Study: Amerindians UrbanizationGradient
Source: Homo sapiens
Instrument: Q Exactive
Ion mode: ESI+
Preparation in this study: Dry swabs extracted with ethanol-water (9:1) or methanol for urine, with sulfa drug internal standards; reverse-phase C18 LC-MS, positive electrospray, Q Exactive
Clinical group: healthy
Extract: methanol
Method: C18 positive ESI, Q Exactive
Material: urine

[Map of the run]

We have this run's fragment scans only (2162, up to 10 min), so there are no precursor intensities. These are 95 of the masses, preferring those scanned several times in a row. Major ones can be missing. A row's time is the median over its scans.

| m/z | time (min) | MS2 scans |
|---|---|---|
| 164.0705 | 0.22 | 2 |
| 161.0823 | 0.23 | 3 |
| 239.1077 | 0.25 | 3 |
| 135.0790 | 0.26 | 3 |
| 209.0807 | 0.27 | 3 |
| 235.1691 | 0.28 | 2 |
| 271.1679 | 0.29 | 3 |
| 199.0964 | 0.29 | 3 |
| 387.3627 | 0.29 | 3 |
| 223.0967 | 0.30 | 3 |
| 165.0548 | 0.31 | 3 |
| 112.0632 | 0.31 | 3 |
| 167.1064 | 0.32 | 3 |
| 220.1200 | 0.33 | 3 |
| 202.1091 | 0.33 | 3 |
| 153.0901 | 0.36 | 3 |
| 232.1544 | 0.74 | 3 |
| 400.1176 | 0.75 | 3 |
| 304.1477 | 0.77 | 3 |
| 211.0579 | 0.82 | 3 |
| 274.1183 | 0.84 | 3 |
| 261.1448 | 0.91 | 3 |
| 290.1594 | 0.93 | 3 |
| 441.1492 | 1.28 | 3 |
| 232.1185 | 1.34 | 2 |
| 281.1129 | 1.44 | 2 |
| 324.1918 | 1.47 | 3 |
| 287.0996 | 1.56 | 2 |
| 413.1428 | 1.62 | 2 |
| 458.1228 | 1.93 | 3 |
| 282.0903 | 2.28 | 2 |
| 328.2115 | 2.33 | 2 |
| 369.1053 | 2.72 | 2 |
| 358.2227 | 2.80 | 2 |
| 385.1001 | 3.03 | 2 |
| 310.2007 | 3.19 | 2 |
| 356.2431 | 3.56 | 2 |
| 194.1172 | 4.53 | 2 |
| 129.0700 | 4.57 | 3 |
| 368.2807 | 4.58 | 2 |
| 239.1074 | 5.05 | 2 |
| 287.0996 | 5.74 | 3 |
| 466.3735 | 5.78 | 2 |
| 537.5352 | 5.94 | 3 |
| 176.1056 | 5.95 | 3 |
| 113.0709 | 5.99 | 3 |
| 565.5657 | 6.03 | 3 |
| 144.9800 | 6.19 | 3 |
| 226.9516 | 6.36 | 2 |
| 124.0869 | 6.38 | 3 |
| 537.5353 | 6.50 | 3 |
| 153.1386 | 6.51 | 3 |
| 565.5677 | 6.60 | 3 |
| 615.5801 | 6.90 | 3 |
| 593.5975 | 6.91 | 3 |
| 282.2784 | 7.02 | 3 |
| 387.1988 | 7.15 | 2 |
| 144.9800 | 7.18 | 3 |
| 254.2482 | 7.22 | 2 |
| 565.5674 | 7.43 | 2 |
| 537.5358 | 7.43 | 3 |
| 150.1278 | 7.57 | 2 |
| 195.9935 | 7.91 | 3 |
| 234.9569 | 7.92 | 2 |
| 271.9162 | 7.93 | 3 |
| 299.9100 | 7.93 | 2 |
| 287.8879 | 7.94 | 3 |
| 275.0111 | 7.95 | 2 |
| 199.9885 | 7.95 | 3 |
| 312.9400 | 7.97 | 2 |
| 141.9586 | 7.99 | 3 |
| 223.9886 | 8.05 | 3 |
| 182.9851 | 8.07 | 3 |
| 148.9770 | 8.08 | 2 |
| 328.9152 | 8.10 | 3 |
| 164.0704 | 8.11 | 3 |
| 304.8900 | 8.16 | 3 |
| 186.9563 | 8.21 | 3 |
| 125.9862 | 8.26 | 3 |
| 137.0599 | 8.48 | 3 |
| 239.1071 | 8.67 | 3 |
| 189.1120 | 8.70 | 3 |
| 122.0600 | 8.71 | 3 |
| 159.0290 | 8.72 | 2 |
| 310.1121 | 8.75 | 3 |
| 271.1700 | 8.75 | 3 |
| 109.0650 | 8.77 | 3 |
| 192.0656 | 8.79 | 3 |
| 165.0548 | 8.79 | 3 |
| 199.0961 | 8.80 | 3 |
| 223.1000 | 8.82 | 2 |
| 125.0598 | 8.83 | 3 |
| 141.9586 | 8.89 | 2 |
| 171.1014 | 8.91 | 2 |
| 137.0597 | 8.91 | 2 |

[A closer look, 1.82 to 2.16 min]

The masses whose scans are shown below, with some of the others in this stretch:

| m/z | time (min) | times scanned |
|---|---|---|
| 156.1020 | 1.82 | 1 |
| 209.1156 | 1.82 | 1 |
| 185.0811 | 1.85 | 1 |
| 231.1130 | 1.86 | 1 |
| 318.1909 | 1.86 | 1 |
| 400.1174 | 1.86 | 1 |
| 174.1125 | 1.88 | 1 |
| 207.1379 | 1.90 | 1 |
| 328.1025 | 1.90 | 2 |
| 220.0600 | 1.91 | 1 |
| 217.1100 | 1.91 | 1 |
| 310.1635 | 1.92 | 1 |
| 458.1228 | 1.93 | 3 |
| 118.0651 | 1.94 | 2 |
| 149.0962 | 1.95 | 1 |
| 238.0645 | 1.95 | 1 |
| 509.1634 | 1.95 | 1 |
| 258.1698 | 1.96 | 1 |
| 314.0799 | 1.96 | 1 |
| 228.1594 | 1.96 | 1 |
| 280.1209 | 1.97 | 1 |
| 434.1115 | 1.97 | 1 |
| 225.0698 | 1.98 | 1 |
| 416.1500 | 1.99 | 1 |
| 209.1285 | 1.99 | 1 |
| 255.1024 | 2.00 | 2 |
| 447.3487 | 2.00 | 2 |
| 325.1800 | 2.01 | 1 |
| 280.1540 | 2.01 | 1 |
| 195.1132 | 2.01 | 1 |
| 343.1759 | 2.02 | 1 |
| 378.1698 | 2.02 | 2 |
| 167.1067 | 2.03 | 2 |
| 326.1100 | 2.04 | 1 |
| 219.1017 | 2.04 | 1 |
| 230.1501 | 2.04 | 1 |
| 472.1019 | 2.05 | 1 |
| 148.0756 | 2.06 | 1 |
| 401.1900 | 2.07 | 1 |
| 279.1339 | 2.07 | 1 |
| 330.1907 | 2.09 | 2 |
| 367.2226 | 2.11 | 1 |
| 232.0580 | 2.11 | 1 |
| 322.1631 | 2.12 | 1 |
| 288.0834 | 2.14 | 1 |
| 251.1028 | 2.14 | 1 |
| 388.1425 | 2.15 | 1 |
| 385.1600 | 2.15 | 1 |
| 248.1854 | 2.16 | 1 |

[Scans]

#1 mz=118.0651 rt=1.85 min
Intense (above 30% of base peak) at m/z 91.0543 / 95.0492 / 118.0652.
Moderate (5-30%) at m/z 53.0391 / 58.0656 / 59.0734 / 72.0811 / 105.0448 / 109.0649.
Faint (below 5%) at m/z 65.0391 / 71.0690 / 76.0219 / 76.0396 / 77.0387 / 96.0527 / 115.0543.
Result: The ion is C8H8N+.

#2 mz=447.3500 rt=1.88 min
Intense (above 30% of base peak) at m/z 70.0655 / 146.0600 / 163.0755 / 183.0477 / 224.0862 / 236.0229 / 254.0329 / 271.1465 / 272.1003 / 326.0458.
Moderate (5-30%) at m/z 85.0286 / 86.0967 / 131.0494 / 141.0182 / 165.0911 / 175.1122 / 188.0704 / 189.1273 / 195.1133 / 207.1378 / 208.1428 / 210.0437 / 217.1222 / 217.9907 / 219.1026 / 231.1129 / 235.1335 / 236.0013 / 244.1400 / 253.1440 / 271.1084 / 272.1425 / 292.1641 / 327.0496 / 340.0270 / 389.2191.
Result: Small ions: 86.0967 C5H12N+, 85.0286 C4H5O2+, 70.0655 C4H8N+.

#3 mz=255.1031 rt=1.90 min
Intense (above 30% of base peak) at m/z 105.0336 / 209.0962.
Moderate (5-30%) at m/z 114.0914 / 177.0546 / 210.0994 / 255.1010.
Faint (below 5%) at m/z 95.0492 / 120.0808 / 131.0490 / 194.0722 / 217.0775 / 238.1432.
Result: [M+H]+ of C16H14O3, probably Ketoprofen, CC(C(=O)O)c1cccc(C(=O)c2ccccc2)c1.
Assigned peaks:
  105.0336 C7H5O+ benzoyl
  177.0546 C10H9O3+ from *C(=O)c1cccc(C(C)C(=O)O)c1
  209.0962 C15H13O+
  255.1010 C16H15O3+ precursor
Structure candidates for C16H14O3 [M+H]+, most likely first:
  83% Ketoprofen, CC(C(=O)O)c1cccc(C(=O)c2ccccc2)c1
  17% something else

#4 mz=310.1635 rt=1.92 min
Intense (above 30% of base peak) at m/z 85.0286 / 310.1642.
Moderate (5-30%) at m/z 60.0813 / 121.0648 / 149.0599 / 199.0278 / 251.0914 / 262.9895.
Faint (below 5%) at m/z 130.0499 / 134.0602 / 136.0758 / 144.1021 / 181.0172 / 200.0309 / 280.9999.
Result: The ion is C16H24NO5+.
Assigned peaks:
  60.0813 C3H10N+
  85.0286 C4H5O2+
  121.0648 C8H9O+
  130.0499 C5H8NO3+
  134.0602 C8H8NO+
  149.0599 C9H9O2+
  251.0914 C13H15O5+
  310.1642 C16H24NO5+ precursor

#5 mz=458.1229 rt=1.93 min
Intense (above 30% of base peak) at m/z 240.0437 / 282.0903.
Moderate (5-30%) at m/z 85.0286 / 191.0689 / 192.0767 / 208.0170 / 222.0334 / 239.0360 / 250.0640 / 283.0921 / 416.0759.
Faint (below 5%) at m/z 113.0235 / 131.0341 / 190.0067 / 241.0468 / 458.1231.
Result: C18H24N3O9S+; most likely C18H23N3O9S as [M+H]+. No structure assigned.
Assigned peaks:
  85.0286 C4H5O2+
  191.0689 C9H9N3O2+•
  192.0767 C9H10N3O2+
  208.0170 C8H6N3O2S+
  250.0640 C11H12N3O2S+
  282.0903 C12H16N3O3S+
  416.0759 C15H18N3O9S+
  458.1231 C18H24N3O9S+ precursor
Structure candidates for C18H23N3O9S [M+H]+, most likely first:
  18% CCCS(=O)c1ccc2nc(NC(=O)OC)n(C3OC(C(=O)O)C(O)C(O)C3O)c2c1 (in silico)
  82% something else

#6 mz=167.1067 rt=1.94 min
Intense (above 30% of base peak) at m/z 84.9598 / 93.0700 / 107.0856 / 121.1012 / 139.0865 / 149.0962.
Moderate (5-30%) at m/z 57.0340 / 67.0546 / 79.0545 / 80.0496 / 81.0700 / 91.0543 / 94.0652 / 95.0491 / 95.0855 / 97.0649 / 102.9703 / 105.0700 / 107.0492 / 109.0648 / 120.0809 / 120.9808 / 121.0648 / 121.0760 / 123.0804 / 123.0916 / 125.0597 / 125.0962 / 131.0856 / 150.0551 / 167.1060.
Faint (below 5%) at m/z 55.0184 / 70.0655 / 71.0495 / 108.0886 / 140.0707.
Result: The ion is C10H15O2+.
Assigned peaks:
  57.0340 C3H5O+
  67.0546 C5H7+
  71.0495 C4H7O+
  79.0545 C6H7+
  81.0700 C6H9+
  91.0543 C7H7+
  93.0700 C7H9+
  95.0491 C6H7O+
  95.0855 C7H11+
  97.0649 C6H9O+
  105.0700 C8H9+
  107.0492 C7H7O+
  107.0856 C8H11+
  109.0648 C7H9O+
  121.0648 C8H9O+
  121.1012 C9H13+
  123.0804 C8H11O+
  125.0597 C7H9O2+
  125.0962 C8H13O+
  131.0856 C10H11+
  149.0962 C10H13O+
  167.1060 C10H15O2+ precursor

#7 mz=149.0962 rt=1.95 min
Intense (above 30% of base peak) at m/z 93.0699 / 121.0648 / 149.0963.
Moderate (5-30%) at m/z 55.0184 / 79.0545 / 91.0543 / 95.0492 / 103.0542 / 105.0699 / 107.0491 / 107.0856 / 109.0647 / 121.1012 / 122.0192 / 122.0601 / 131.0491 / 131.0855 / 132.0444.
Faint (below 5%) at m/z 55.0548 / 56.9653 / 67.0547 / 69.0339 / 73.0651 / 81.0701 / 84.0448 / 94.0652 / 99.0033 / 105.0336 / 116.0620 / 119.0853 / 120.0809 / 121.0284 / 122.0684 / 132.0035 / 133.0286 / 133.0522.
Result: The ion is C10H13O+.
Assigned peaks:
  55.0184 C3H3O+
  69.0339 C4H5O+
  79.0545 C6H7+
  91.0543 C7H7+
  93.0699 C7H9+
  95.0492 C6H7O+
  103.0542 C8H7+
  105.0699 C8H9+
  107.0491 C7H7O+
  107.0856 C8H11+
  109.0647 C7H9O+
  121.0648 C8H9O+
  121.1012 C9H13+
  131.0855 C10H11+
  149.0963 C10H13O+ precursor

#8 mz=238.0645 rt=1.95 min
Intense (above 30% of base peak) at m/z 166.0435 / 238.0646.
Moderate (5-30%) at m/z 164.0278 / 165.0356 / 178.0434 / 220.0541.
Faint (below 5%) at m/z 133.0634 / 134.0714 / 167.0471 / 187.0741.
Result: C10H12N3O2S+; most likely C10H11N3O2S as [M+H]+. No structure assigned.
Assigned peaks:
  134.0714 C7H8N3+
  164.0278 C7H6N3S+
  165.0356 C7H7N3S+•
  166.0435 C7H8N3S+
  178.0434 C8H8N3S+
  220.0541 C10H10N3OS+
  238.0646 C10H12N3O2S+ precursor
Structure candidates for C10H11N3O2S [M+H]+, most likely first:
  24% 3-[(6-amino-1H-benzimidazol-2-yl)sulfanyl]propanoic acid, Nc1ccc2nc(SCCC(=O)O)[nH]c2c1
  18% Nc1nc2ccc(SCCC(=O)O)cc2[nH]1 (in silico)
  58% something else

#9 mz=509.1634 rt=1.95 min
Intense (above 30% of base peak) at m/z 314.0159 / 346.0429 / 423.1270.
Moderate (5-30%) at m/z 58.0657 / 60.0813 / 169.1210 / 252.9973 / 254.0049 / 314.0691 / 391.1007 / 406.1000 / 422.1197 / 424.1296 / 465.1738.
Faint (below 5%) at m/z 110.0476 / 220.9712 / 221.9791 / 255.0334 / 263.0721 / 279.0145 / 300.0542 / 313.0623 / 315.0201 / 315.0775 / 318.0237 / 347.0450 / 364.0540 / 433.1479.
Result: Mass differences fit CO2 to 465.1738. Small ions: 60.0813 C3H10N+, 58.0657 C3H8N+.

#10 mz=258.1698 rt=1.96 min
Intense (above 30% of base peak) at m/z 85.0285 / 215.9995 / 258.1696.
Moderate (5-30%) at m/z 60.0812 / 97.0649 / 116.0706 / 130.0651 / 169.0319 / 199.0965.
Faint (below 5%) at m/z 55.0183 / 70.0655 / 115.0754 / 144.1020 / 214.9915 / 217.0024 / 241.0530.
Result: acylcarnitine; CAR 6:1; C13H23NO4; [M+H]+.
Assigned peaks:
  60.0812 C3H10N+
  85.0285 C4H5O2+
  97.0649 C6H9O+
  115.0754 C6H11O2+
  116.0706 C5H10NO2+
  130.0651 C9H8N+
  199.0965 C10H15O4+
  258.1696 C13H24NO4+ precursor

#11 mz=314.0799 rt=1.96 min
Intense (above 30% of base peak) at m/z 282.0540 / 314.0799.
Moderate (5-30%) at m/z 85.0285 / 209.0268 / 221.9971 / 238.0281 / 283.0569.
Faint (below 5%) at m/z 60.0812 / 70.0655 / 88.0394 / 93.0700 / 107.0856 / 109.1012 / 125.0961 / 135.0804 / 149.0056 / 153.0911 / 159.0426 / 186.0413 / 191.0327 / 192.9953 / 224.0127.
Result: C12H16N3O5S+; most likely C12H15N3O5S as [M+H]+. No structure assigned.
Assigned peaks:
  85.0285 C4H5O2+
  107.0856 C8H11+
  149.0056 C8H5OS+
  153.0911 C9H13O2+
  209.0268 C10H9O3S+
  238.0281 C9H8N3O3S+
  282.0540 C11H12N3O4S+
  314.0799 C12H16N3O5S+ precursor
Structure candidates for C12H15N3O5S [M+H]+, most likely first:
  48% COC(=O)Nc1nc2ccc(S(=O)(=O)CC(C)O)cc2[nH]1
  21% COC(=O)Nc1nc2ccc(S(=O)(=O)CCCO)cc2[nH]1
  31% something else

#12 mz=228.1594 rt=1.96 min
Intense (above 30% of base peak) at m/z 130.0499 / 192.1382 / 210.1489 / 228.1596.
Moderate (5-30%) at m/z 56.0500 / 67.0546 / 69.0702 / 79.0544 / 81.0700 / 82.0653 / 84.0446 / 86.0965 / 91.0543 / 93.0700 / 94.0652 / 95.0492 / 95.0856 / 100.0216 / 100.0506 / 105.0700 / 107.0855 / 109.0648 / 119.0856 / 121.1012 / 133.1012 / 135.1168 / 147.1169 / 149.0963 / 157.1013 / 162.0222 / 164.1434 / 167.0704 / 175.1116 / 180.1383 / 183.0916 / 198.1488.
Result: The ion is C12H22NO3+.
Assigned peaks:
  56.0500 C3H6N+
  67.0546 C5H7+
  69.0702 C5H9+
  79.0544 C6H7+
  81.0700 C6H9+
  82.0653 C5H8N+
  84.0446 C4H6NO+
  86.0965 C5H12N+
  91.0543 C7H7+
  93.0700 C7H9+
  94.0652 C6H8N+
  95.0492 C6H7O+
  95.0856 C7H11+
  105.0700 C8H9+
  107.0855 C8H11+
  109.0648 C7H9O+
  119.0856 C9H11+
  121.1012 C9H13+
  130.0499 C5H8NO3+
  133.1012 C10H13+
  135.1168 C10H15+
  147.1169 C11H15+
  149.0963 C10H13O+
  157.1013 C12H13+
  164.1434 C11H18N+
  175.1116 C12H15O+
  180.1383 C11H18NO+
  192.1382 C12H18NO+
  198.1488 C11H20NO2+
  210.1489 C12H20NO2+
  228.1596 C12H22NO3+ precursor

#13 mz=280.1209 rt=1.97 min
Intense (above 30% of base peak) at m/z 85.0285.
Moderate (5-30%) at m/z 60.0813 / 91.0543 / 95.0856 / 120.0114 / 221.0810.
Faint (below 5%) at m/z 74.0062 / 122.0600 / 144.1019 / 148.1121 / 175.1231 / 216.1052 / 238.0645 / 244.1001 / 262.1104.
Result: C11H22NO5S+; most likely C11H21NO5S as [M+H]+. No structure assigned.
Assigned peaks:
  60.0813 C3H10N+
  85.0285 C4H5O2+
  91.0543 C7H7+
  95.0856 C7H11+
  120.0114 C3H6NO2S+
  244.1001 C11H18NO3S+
Structure candidates for C11H21NO5S [M+H]+, most likely first:
  15% CCCCCC(O)C(SCC(N)C(=O)O)C(=O)O (in silico)
  85% something else

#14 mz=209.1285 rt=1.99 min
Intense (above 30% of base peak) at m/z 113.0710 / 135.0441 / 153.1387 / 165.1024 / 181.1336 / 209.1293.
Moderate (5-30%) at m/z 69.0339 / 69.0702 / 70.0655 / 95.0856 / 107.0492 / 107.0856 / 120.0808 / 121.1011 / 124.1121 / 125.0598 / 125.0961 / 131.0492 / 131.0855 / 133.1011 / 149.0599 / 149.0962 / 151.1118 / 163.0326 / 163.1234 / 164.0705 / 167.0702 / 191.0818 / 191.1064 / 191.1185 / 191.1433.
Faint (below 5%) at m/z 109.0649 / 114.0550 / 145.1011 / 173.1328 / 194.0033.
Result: Ion formula probably C11H17N2O2+.
Assigned peaks:
  69.0339 C4H5O+
  69.0702 C5H9+
  70.0655 C4H8N+
  95.0856 C7H11+
  107.0492 C7H7O+
  107.0856 C8H11+
  109.0649 C7H9O+
  113.0710 C5H9N2O+
  114.0550 C5H8NO2+
  120.0808 C8H10N+
  121.1011 C9H13+
  124.1121 C8H14N+
  125.0598 C7H9O2+
  125.0961 C8H13O+
  131.0492 C9H7O+
  131.0855 C10H11+
  133.1011 C10H13+
  135.0441 C8H7O2+
  149.0599 C9H9O2+
  149.0962 C10H13O+
  151.1118 C10H15O+
  153.1387 C9H17N2+
  163.1234 C10H15N2+
  164.0705 C9H10NO2+
  165.1024 C9H13N2O+
  181.1336 C10H17N2O+
  191.1185 C11H15N2O+
  209.1293 C11H17N2O2+ precursor

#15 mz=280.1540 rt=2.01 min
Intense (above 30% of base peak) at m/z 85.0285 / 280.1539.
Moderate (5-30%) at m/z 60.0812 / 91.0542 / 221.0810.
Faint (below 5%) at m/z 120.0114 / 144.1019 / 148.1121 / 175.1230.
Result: [M]+, C15H22NO4, O=C(Cc1ccccc1)OC(CC(=O)O)C[N+](C)(C)C, Phenylacetyl-carnitine [level 2].
Assigned peaks:
  60.0812 C3H10N+ protonated trimethylamine
  85.0285 C4H5O2+ acylcarnitine marker
  91.0542 C7H7+ benzyl/tropylium
  144.1019 C7H14NO2+
  221.0810 C12H13O4+ from *CC(CC(=O)O)OC(=O)Cc1ccccc1
  280.1539 C15H22NO4+ precursor

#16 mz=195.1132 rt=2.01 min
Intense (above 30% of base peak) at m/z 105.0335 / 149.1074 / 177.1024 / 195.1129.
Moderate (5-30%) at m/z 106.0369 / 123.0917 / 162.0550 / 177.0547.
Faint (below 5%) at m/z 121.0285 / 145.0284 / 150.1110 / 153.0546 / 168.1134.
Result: The ion is C10H15N2O2+.
Assigned peaks:
  105.0335 C7H5O+
  123.0917 C7H11N2+
  149.1074 C9H13N2+
  177.1024 C10H13N2O+
  195.1129 C10H15N2O2+ precursor
Structure candidates for C10H14N2O2 [M+H]+, most likely first:
  11% 3-ethyl-4-(1H-imidazol-5-ylmethyl)oxolan-2-one, CCC1C(=O)OCC1Cc1cnc[nH]1
  7% Laccarin, CC(O)=C1C(O)=NC2C1=NCCC2C
  4% 3-(4,5,6,7-tetrahydro-1H-benzimidazol-2-yl)propanoic acid, O=C(O)CCc1nc2c([nH]1)CCCC2
  78% something else

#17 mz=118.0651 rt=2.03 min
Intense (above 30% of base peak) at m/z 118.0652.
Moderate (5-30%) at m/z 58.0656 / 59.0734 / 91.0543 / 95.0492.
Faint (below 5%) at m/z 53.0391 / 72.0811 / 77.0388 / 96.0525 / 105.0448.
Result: The ion is C8H8N+. Possibly formed in the source.

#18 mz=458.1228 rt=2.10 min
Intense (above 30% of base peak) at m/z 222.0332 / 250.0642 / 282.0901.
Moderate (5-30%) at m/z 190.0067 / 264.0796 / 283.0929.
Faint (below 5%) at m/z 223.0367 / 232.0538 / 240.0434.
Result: C18H24N3O9S+; most likely C18H23N3O9S as [M+H]+. No structure assigned. Likely class: Benzimidazoles. This scan alone may not settle the call.
Assigned peaks:
  232.0538 C11H10N3OS+
  250.0642 C11H12N3O2S+
  264.0796 C12H14N3O2S+
  282.0901 C12H16N3O3S+
Structure candidates for C18H23N3O9S [M+H]+, most likely first:
  15% CCCS(=O)c1ccc2nc(NC(=O)OC)n(C3OC(C(=O)O)C(O)C(O)C3O)c2c1 (in silico)
  85% something else

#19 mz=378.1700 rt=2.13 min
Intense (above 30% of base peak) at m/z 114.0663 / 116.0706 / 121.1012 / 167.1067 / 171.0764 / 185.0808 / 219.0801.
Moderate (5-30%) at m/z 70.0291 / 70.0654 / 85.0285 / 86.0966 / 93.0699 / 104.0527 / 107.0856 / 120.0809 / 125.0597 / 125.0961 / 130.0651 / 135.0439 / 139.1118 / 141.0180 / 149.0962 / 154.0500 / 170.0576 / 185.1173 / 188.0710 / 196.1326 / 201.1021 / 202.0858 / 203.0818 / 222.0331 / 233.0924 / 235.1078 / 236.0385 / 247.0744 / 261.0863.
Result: Ion formula probably C15H28N3O6S+.
Assigned peaks:
  70.0291 C3H4NO+
  70.0654 C4H8N+
  85.0285 C4H5O2+
  86.0966 C5H12N+
  93.0699 C7H9+
  104.0527 C4H10NS+
  107.0856 C8H11+
  114.0663 C4H8N3O+
  116.0706 C5H10NO2+
  120.0809 C8H10N+
  121.1012 C9H13+
  125.0597 C7H9O2+
  125.0961 C8H13O+
  130.0651 C9H8N+
  135.0439 C8H7O2+
  139.1118 C9H15O+
  141.0180 C6H5O4+
  149.0962 C10H13O+
  154.0500 C7H8NO3+
  167.1067 C10H15O2+
  171.0764 C7H11N2O3+
  185.0808 C9H13O4+
  185.1173 C10H17O3+
  188.0710 C11H10NO2+
  196.1326 C11H18NO2+
  201.1021 C12H13N2O+
  202.0858 C12H12NO2+
  203.0818 C11H11N2O2+
  219.0801 C8H15N2O3S+
  233.0924 C12H13N2O3+
  235.1078 C12H15N2O3+
  247.0744 C9H15N2O4S+

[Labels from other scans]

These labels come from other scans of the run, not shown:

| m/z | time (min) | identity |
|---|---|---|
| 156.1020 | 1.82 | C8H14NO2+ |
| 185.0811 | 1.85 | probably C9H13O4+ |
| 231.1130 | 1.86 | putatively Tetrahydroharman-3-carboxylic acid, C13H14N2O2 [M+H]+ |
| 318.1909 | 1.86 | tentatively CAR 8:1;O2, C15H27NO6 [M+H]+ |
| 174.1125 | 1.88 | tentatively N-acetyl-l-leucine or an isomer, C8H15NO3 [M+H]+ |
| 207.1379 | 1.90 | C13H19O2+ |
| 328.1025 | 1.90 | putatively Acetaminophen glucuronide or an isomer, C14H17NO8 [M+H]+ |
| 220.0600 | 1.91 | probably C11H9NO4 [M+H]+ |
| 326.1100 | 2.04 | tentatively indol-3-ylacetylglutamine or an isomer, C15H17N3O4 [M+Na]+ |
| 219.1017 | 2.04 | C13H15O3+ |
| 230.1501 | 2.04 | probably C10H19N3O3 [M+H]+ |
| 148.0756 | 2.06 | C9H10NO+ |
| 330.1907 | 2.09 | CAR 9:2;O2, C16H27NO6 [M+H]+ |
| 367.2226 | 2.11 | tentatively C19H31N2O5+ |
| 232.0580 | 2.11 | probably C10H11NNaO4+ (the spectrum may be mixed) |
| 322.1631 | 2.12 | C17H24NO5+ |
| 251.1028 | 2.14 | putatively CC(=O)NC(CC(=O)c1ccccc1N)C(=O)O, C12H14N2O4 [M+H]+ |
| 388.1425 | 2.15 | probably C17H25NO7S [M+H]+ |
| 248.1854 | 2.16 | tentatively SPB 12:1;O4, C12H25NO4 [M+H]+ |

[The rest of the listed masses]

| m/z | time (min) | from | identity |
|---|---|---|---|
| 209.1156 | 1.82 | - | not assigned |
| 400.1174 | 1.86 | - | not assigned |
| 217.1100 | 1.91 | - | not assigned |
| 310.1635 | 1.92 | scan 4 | C16H24NO5+ |
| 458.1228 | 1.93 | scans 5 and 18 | probably C18H23N3O9S [M+H]+ |
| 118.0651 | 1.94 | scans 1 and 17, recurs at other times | probably C8H8N+ (perhaps background, or a peak's tail) |
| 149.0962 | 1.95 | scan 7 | C10H13O+ |
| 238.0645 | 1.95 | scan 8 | probably C10H11N3O2S [M+H]+ |
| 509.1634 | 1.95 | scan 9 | not assigned |
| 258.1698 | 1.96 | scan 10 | CAR 6:1, C13H23NO4 [M+H]+ |
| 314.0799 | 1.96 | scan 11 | probably C12H15N3O5S [M+H]+ |
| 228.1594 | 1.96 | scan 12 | C12H22NO3+ |
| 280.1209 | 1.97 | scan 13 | probably C11H21NO5S [M+H]+ |
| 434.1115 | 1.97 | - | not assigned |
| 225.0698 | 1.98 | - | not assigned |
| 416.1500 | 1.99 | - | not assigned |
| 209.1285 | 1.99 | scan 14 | tentatively C11H17N2O2+ |
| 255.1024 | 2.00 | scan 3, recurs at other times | likely Ketoprofen, C16H14O3 [M+H]+ (perhaps background, or a peak's tail) |
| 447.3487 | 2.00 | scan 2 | not assigned |
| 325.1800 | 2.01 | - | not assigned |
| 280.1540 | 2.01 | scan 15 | putatively Phenylacetyl-carnitine, C15H22NO4 [M]+ |
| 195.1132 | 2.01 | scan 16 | C10H15N2O2+ |
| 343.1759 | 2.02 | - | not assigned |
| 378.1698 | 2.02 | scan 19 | tentatively C15H28N3O6S+ |
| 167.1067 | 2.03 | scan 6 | C10H15O2+ |
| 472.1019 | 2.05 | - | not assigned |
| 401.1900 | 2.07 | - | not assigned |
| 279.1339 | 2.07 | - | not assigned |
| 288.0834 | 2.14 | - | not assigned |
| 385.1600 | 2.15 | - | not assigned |